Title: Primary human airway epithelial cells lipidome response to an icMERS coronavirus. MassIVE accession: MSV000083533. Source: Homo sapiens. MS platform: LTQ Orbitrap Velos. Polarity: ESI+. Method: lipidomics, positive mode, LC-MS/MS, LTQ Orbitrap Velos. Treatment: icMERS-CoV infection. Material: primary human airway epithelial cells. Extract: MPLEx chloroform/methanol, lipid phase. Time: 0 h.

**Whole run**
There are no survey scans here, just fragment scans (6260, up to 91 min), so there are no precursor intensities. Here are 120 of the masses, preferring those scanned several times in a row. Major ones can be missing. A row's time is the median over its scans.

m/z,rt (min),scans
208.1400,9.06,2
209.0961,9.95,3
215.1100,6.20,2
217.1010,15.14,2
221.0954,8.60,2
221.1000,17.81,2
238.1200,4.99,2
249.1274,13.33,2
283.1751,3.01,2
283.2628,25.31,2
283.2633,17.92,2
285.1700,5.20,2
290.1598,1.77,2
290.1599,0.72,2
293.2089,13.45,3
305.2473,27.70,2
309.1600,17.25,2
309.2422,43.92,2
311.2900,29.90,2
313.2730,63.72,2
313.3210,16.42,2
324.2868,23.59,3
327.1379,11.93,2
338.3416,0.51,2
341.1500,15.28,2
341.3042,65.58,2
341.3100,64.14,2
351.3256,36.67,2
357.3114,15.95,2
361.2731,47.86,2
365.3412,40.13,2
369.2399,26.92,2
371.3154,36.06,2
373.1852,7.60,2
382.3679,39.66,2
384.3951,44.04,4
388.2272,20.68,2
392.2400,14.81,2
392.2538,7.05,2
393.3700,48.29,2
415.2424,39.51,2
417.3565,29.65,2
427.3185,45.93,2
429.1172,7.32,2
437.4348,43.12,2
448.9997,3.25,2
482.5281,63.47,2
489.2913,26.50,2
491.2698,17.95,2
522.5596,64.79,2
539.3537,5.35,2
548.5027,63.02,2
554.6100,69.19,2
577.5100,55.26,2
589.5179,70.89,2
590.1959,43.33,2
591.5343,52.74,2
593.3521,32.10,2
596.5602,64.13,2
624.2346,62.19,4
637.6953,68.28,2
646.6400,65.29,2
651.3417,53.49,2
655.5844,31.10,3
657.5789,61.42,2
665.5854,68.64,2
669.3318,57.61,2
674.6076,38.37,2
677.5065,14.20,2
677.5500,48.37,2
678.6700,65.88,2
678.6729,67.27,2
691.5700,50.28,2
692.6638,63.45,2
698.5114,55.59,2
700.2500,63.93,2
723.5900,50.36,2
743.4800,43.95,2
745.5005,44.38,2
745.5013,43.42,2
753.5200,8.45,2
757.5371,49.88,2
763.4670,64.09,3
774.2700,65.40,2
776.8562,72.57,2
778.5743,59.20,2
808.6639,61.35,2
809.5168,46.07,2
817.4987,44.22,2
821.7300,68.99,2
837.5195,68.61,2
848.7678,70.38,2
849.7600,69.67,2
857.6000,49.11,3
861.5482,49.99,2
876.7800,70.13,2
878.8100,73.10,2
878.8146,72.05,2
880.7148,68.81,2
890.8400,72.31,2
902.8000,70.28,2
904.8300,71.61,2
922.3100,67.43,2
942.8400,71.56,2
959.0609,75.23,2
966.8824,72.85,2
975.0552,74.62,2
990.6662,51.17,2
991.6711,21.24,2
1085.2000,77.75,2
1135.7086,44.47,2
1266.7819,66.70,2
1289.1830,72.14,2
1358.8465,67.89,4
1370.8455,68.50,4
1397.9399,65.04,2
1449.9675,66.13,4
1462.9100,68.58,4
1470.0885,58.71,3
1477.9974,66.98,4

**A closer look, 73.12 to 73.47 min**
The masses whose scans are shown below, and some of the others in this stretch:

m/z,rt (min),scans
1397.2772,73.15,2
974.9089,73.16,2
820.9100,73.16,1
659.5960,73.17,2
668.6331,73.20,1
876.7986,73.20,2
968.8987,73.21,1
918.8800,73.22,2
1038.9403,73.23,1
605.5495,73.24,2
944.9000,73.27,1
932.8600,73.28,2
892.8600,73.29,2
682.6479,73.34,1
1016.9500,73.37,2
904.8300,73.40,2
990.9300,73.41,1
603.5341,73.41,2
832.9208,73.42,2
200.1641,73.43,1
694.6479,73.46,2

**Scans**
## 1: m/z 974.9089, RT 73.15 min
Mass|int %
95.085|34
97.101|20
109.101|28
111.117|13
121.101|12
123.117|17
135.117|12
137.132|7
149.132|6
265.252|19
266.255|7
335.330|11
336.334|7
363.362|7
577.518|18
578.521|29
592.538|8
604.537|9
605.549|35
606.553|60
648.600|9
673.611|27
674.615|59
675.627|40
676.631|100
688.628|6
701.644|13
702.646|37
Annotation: [M+NH4]+ of TG 59:2, C62H116O6 (rule-based lipid annotation). Sum composition; the individual chains are not resolved.
Peaks: 701.644 = C46H85O4+ | 688.628 = C44H82NO4+ | 675.627 = C44H83O4+ | 674.615 = C44H82O4+• | 673.611 = C44H81O4+ | 605.549 = C39H73O4+ | 577.518 = C37H69O4+ | 363.362 = C25H47O+ | 335.330 = C23H43O+ | 265.252 = C18H33O+ | 149.132 = C11H17+ | 137.132 = C10H17+ | 135.117 = C10H15+ | 123.117 = C9H15+ | 121.101 = C9H13+ | 111.117 = C8H15+ | 109.101 = C8H13+ | 97.101 = C7H13+ | 95.085 = C7H11+

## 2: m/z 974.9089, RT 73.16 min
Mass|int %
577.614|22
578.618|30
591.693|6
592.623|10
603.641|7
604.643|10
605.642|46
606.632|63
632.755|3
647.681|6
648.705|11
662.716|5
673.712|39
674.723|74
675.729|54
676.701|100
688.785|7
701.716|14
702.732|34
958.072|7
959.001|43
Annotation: The ion is C62H120NO6+. This scan alone may not settle the call.

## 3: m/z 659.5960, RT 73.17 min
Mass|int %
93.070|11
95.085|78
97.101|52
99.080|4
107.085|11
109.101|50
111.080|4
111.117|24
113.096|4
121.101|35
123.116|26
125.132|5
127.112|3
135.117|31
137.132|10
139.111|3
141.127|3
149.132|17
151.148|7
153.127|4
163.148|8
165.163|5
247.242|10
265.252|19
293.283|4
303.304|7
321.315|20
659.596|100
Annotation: C43H79O4+; most likely C43H80O5 as [M+H-H2O]+. No structure assigned. Likely class: Glycerolipids.
Peaks: 659.596 = C43H79O4+ precursor | 321.315 = C22H41O+ | 303.304 = C22H39+ | 293.283 = C20H37O+ | 265.252 = C18H33O+ | 247.242 = C18H31+ | 165.163 = C12H21+ | 163.148 = C12H19+ | 153.127 = C10H17O+ | 151.148 = C11H19+ | 149.132 = C11H17+ | 139.111 = C9H15O+ | 137.132 = C10H17+ | 135.117 = C10H15+ | 125.132 = C9H17+ | 123.116 = C9H15+ | 121.101 = C9H13+ | 113.096 = C7H13O+ | 111.117 = C8H15+ | 111.080 = C7H11O+ | 109.101 = C8H13+ | 107.085 = C8H11+ | 99.080 = C6H11O+ | 97.101 = C7H13+ | 95.085 = C7H11+ | 93.070 = C7H9+

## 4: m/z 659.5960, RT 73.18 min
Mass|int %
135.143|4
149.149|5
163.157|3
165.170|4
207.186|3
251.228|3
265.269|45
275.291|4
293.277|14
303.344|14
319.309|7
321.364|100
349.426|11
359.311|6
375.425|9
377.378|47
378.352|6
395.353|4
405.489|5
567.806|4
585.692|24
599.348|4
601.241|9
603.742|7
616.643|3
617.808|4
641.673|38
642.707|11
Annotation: Best ion formula, uncertain: C43H79O4+.

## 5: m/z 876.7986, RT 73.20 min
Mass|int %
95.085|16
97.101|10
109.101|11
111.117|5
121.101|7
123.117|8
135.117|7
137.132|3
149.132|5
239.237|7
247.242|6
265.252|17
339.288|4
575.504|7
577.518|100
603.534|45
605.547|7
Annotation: triacylglycerol; TG 52:2; C55H102O6; [M+NH4]+.
Peaks: 605.547 = C39H73O4+ | 603.534 = C39H71O4+ | 577.518 = C37H69O4+ | 575.504 = C37H67O4+ | 339.288 = C21H39O3+ | 265.252 = C18H33O+ | 247.242 = C18H31+ | 239.237 = C16H31O+ | 149.132 = C11H17+ | 135.117 = C10H15+ | 123.117 = C9H15+ | 121.101 = C9H13+ | 111.117 = C8H15+ | 109.101 = C8H13+ | 97.101 = C7H13+ | 95.085 = C7H11+

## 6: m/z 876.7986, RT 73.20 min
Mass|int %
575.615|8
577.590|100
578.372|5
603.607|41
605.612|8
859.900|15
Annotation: C55H106NO6+; most likely C55H102O6 as [M+NH4]+. No structure assigned. Likely class: Glycerolipids. This scan alone may not settle the call.
Peaks: 603.607 = C41H79O2+ | 577.590 = C39H77O2+ | 575.615 = C40H79O+

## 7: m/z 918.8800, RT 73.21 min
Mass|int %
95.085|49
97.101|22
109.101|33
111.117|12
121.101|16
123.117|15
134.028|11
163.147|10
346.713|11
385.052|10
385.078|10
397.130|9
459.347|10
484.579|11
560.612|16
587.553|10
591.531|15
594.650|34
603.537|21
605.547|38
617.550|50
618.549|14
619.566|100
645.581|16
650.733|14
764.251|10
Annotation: Best ion formula, uncertain: C59H116NO5+.
Peaks: 619.566 = C40H75O4+ | 605.547 = C39H73O4+ | 594.650 = C40H84NO+ | 591.531 = C38H71O4+ | 560.612 = C39H78N+ | 163.147 = C12H19+ | 123.117 = C9H15+ | 121.101 = C9H13+ | 111.117 = C8H15+ | 109.101 = C8H13+ | 97.101 = C7H13+ | 95.085 = C7H11+

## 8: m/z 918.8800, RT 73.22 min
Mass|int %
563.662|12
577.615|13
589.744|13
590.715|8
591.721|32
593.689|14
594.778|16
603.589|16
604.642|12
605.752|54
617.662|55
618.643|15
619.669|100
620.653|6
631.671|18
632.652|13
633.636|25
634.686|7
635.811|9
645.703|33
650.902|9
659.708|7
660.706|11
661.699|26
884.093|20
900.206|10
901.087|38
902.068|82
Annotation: Best ion formula, uncertain: C59H116NO5+. This scan alone may not settle the call.

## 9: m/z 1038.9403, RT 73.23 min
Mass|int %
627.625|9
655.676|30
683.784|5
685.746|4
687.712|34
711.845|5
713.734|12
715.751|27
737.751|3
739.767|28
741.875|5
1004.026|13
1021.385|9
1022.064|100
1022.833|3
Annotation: Best ion formula, uncertain: C67H124NO6+.

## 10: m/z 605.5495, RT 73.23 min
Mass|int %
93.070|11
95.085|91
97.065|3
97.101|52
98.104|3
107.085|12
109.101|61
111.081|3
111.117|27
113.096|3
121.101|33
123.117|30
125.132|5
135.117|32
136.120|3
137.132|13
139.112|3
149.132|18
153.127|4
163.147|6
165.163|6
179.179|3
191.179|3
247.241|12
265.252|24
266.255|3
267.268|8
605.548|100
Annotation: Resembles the [M+H-H2O]+ spectrum of DG 34:1 (m/z 577.5190); the precursor differs by +C2H4. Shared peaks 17, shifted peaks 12. That gives C39H73O4+. The scaffold is a hypothesis.
Peaks: 605.548 = C39H73O4+ precursor | 267.268 = C18H35O+ | 265.252 = C18H33O+ | 247.241 = C18H31+ | 191.179 = C14H23+ | 179.179 = C13H23+ | 165.163 = C12H21+ | 163.147 = C12H19+ | 149.132 = C11H17+ | 139.112 = C9H15O+ | 137.132 = C10H17+ | 135.117 = C10H15+ | 125.132 = C9H17+ | 123.117 = C9H15+ | 121.101 = C9H13+ | 113.096 = C7H13O+ | 111.117 = C8H15+ | 111.081 = C7H11O+ | 109.101 = C8H13+ | 107.085 = C8H11+ | 97.101 = C7H13+ | 95.085 = C7H11+ | 93.070 = C7H9+

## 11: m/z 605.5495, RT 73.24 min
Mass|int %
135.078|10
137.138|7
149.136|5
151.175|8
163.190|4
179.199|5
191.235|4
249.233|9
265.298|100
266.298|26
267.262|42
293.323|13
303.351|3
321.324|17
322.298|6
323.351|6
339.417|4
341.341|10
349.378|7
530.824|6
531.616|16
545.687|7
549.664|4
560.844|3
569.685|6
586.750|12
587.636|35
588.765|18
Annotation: Best ion formula, uncertain: C39H73O4+.

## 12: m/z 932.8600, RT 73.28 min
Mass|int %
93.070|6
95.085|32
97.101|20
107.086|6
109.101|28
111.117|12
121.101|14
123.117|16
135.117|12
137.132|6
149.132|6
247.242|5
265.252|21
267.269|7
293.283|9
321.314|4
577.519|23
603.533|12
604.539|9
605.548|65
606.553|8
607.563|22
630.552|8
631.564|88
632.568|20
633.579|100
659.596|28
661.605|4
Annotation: triacylglycerol; TG 56:2; C59H110O6; [M+NH4]+. Only the total of carbons and double bonds is known.
Peaks: 659.596 = C43H79O4+ | 633.579 = C41H77O4+ | 631.564 = C41H75O4+ | 607.563 = C39H75O4+ | 605.548 = C39H73O4+ | 603.533 = C39H71O4+ | 577.519 = C37H69O4+ | 321.314 = C22H41O+ | 293.283 = C20H37O+ | 267.269 = C18H35O+ | 265.252 = C18H33O+ | 247.242 = C18H31+ | 149.132 = C11H17+ | 137.132 = C10H17+ | 135.117 = C10H15+ | 123.117 = C9H15+ | 121.101 = C9H13+ | 111.117 = C8H15+ | 109.101 = C8H13+ | 107.086 = C8H11+ | 97.101 = C7H13+ | 95.085 = C7H11+ | 93.070 = C7H9+

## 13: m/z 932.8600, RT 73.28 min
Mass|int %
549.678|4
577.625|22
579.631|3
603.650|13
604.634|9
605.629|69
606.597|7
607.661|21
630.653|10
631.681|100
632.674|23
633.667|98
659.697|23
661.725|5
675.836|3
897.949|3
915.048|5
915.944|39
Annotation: Best ion formula, uncertain: C59H114NO6+.

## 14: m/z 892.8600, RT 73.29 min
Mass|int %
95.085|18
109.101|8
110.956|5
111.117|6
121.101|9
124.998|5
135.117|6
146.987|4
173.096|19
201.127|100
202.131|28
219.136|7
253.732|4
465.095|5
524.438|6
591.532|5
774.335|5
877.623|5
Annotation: Small ions: 135.117 C10H15+, 121.101 C9H13+, 111.117 C8H15+, 109.101 C8H13+, 95.085 C7H11+.

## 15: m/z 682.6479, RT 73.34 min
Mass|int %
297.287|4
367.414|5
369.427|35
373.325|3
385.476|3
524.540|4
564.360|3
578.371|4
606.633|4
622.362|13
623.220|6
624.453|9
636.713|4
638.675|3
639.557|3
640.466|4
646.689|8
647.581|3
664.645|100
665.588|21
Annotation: Best ion formula, uncertain: C46H84NO2+.

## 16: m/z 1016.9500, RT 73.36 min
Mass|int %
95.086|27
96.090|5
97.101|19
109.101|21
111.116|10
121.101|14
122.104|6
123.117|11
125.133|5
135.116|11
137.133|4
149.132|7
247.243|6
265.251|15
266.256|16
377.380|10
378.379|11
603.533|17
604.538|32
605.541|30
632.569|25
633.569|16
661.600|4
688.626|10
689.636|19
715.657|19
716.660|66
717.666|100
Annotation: Small ions: 149.132 C11H17+, 135.116 C10H15+, 125.133 C9H17+, 123.117 C9H15+, 121.101 C9H13+, 111.116 C8H15+, 109.101 C8H13+, 97.101 C7H13+, 95.086 C7H11+.

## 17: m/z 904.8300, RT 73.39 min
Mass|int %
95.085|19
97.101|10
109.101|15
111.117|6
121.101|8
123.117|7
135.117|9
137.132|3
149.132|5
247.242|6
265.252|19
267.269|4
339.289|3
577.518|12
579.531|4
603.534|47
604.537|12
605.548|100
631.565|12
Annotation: Level 3: TG 54:2 | C57H106O6 | [M+NH4]+. Sum composition; the individual chains are not resolved.
Peaks: 631.565 = C41H75O4+ | 605.548 = C39H73O4+ | 603.534 = C39H71O4+ | 577.518 = C37H69O4+ | 265.252 = C18H33O+ | 247.242 = C18H31+ | 149.132 = C11H17+ | 135.117 = C10H15+ | 123.117 = C9H15+ | 121.101 = C9H13+ | 111.117 = C8H15+ | 109.101 = C8H13+ | 97.101 = C7H13+ | 95.085 = C7H11+

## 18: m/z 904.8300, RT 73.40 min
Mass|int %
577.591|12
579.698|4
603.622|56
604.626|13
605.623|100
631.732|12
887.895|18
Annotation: Best ion formula, uncertain: C57H110NO6+.
Peaks: 605.623 = C41H81O2+ | 577.591 = C39H77O2+

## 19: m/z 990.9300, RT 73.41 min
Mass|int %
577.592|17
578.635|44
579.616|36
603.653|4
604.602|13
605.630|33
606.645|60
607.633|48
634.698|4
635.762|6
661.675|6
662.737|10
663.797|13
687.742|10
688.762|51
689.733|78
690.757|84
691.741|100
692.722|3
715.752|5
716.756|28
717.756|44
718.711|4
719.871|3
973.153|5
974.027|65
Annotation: Best ion formula, uncertain: C63H122NO6+. The selected precursor is its M+2 isotope peak.

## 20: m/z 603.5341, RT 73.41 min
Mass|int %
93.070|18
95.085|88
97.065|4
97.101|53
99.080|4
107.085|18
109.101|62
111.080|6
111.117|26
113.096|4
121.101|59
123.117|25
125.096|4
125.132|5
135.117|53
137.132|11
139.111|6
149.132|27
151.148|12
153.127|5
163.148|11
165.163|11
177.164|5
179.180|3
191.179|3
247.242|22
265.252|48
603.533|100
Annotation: The ion is C39H71O4+. Likely class: Glycerolipids.
Peaks: 603.533 = C39H71O4+ precursor | 265.252 = C18H33O+ | 247.242 = C18H31+ | 177.164 = C13H21+ | 165.163 = C12H21+ | 163.148 = C12H19+ | 153.127 = C10H17O+ | 151.148 = C11H19+ | 149.132 = C11H17+ | 139.111 = C9H15O+ | 137.132 = C10H17+ | 135.117 = C10H15+ | 125.132 = C9H17+ | 125.096 = C8H13O+ | 123.117 = C9H15+ | 121.101 = C9H13+ | 113.096 = C7H13O+ | 111.117 = C8H15+ | 111.080 = C7H11O+ | 109.101 = C8H13+ | 107.085 = C8H11+ | 99.080 = C6H11O+ | 97.101 = C7H13+ | 97.065 = C6H9O+ | 95.085 = C7H11+ | 93.070 = C7H9+

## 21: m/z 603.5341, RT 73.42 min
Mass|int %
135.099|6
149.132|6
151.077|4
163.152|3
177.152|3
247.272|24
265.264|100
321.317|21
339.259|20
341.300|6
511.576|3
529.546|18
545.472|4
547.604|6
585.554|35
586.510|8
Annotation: The ion is C39H71O4+. This scan alone may not settle the call. Some main peaks are unassigned, so the spectrum may be mixed.

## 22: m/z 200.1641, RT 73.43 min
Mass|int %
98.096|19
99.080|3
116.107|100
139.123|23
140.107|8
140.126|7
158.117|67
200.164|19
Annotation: C11H22NO2+; most likely C11H21NO2 as [M+H]+. No structure assigned.
Peaks: 200.164 = C11H22NO2+ precursor | 158.117 = C8H16NO2+ (C3H6 lost) | 140.107 = C8H14NO+ (C3H8O lost) | 116.107 = C6H14NO+ (C5H8O lost) | 98.096 = C6H12N+

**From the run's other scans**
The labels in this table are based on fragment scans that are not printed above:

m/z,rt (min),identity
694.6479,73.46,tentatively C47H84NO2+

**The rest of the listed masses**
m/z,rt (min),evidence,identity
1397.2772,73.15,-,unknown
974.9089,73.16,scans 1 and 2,"TG 59:2, C62H116O6 [M+NH4]+"
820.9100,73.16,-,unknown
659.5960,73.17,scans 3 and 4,probably C43H80O5 [M+H-H2O]+
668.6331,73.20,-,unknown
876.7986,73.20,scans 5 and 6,"TG 52:2, C55H102O6 [M+NH4]+"
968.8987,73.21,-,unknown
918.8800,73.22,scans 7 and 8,tentatively C59H116NO5+
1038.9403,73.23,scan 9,tentatively C67H124NO6+
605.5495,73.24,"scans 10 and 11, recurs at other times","C39H73O4+ (perhaps background, or a peak's tail)"
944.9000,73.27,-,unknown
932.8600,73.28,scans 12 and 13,"TG 56:2, C59H110O6 [M+NH4]+"
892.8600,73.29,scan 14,unknown
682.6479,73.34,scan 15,tentatively C46H84NO2+
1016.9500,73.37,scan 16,unknown
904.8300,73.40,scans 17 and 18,"TG 54:2, C57H106O6 [M+NH4]+"
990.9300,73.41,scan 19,perhaps an isotope peak of C63H122NO6+
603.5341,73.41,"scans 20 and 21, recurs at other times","C39H71O4+ (perhaps background, or a peak's tail)"
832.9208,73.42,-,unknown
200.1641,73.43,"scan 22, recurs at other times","probably C11H21NO2 [M+H]+ (perhaps background, or a peak's tail)"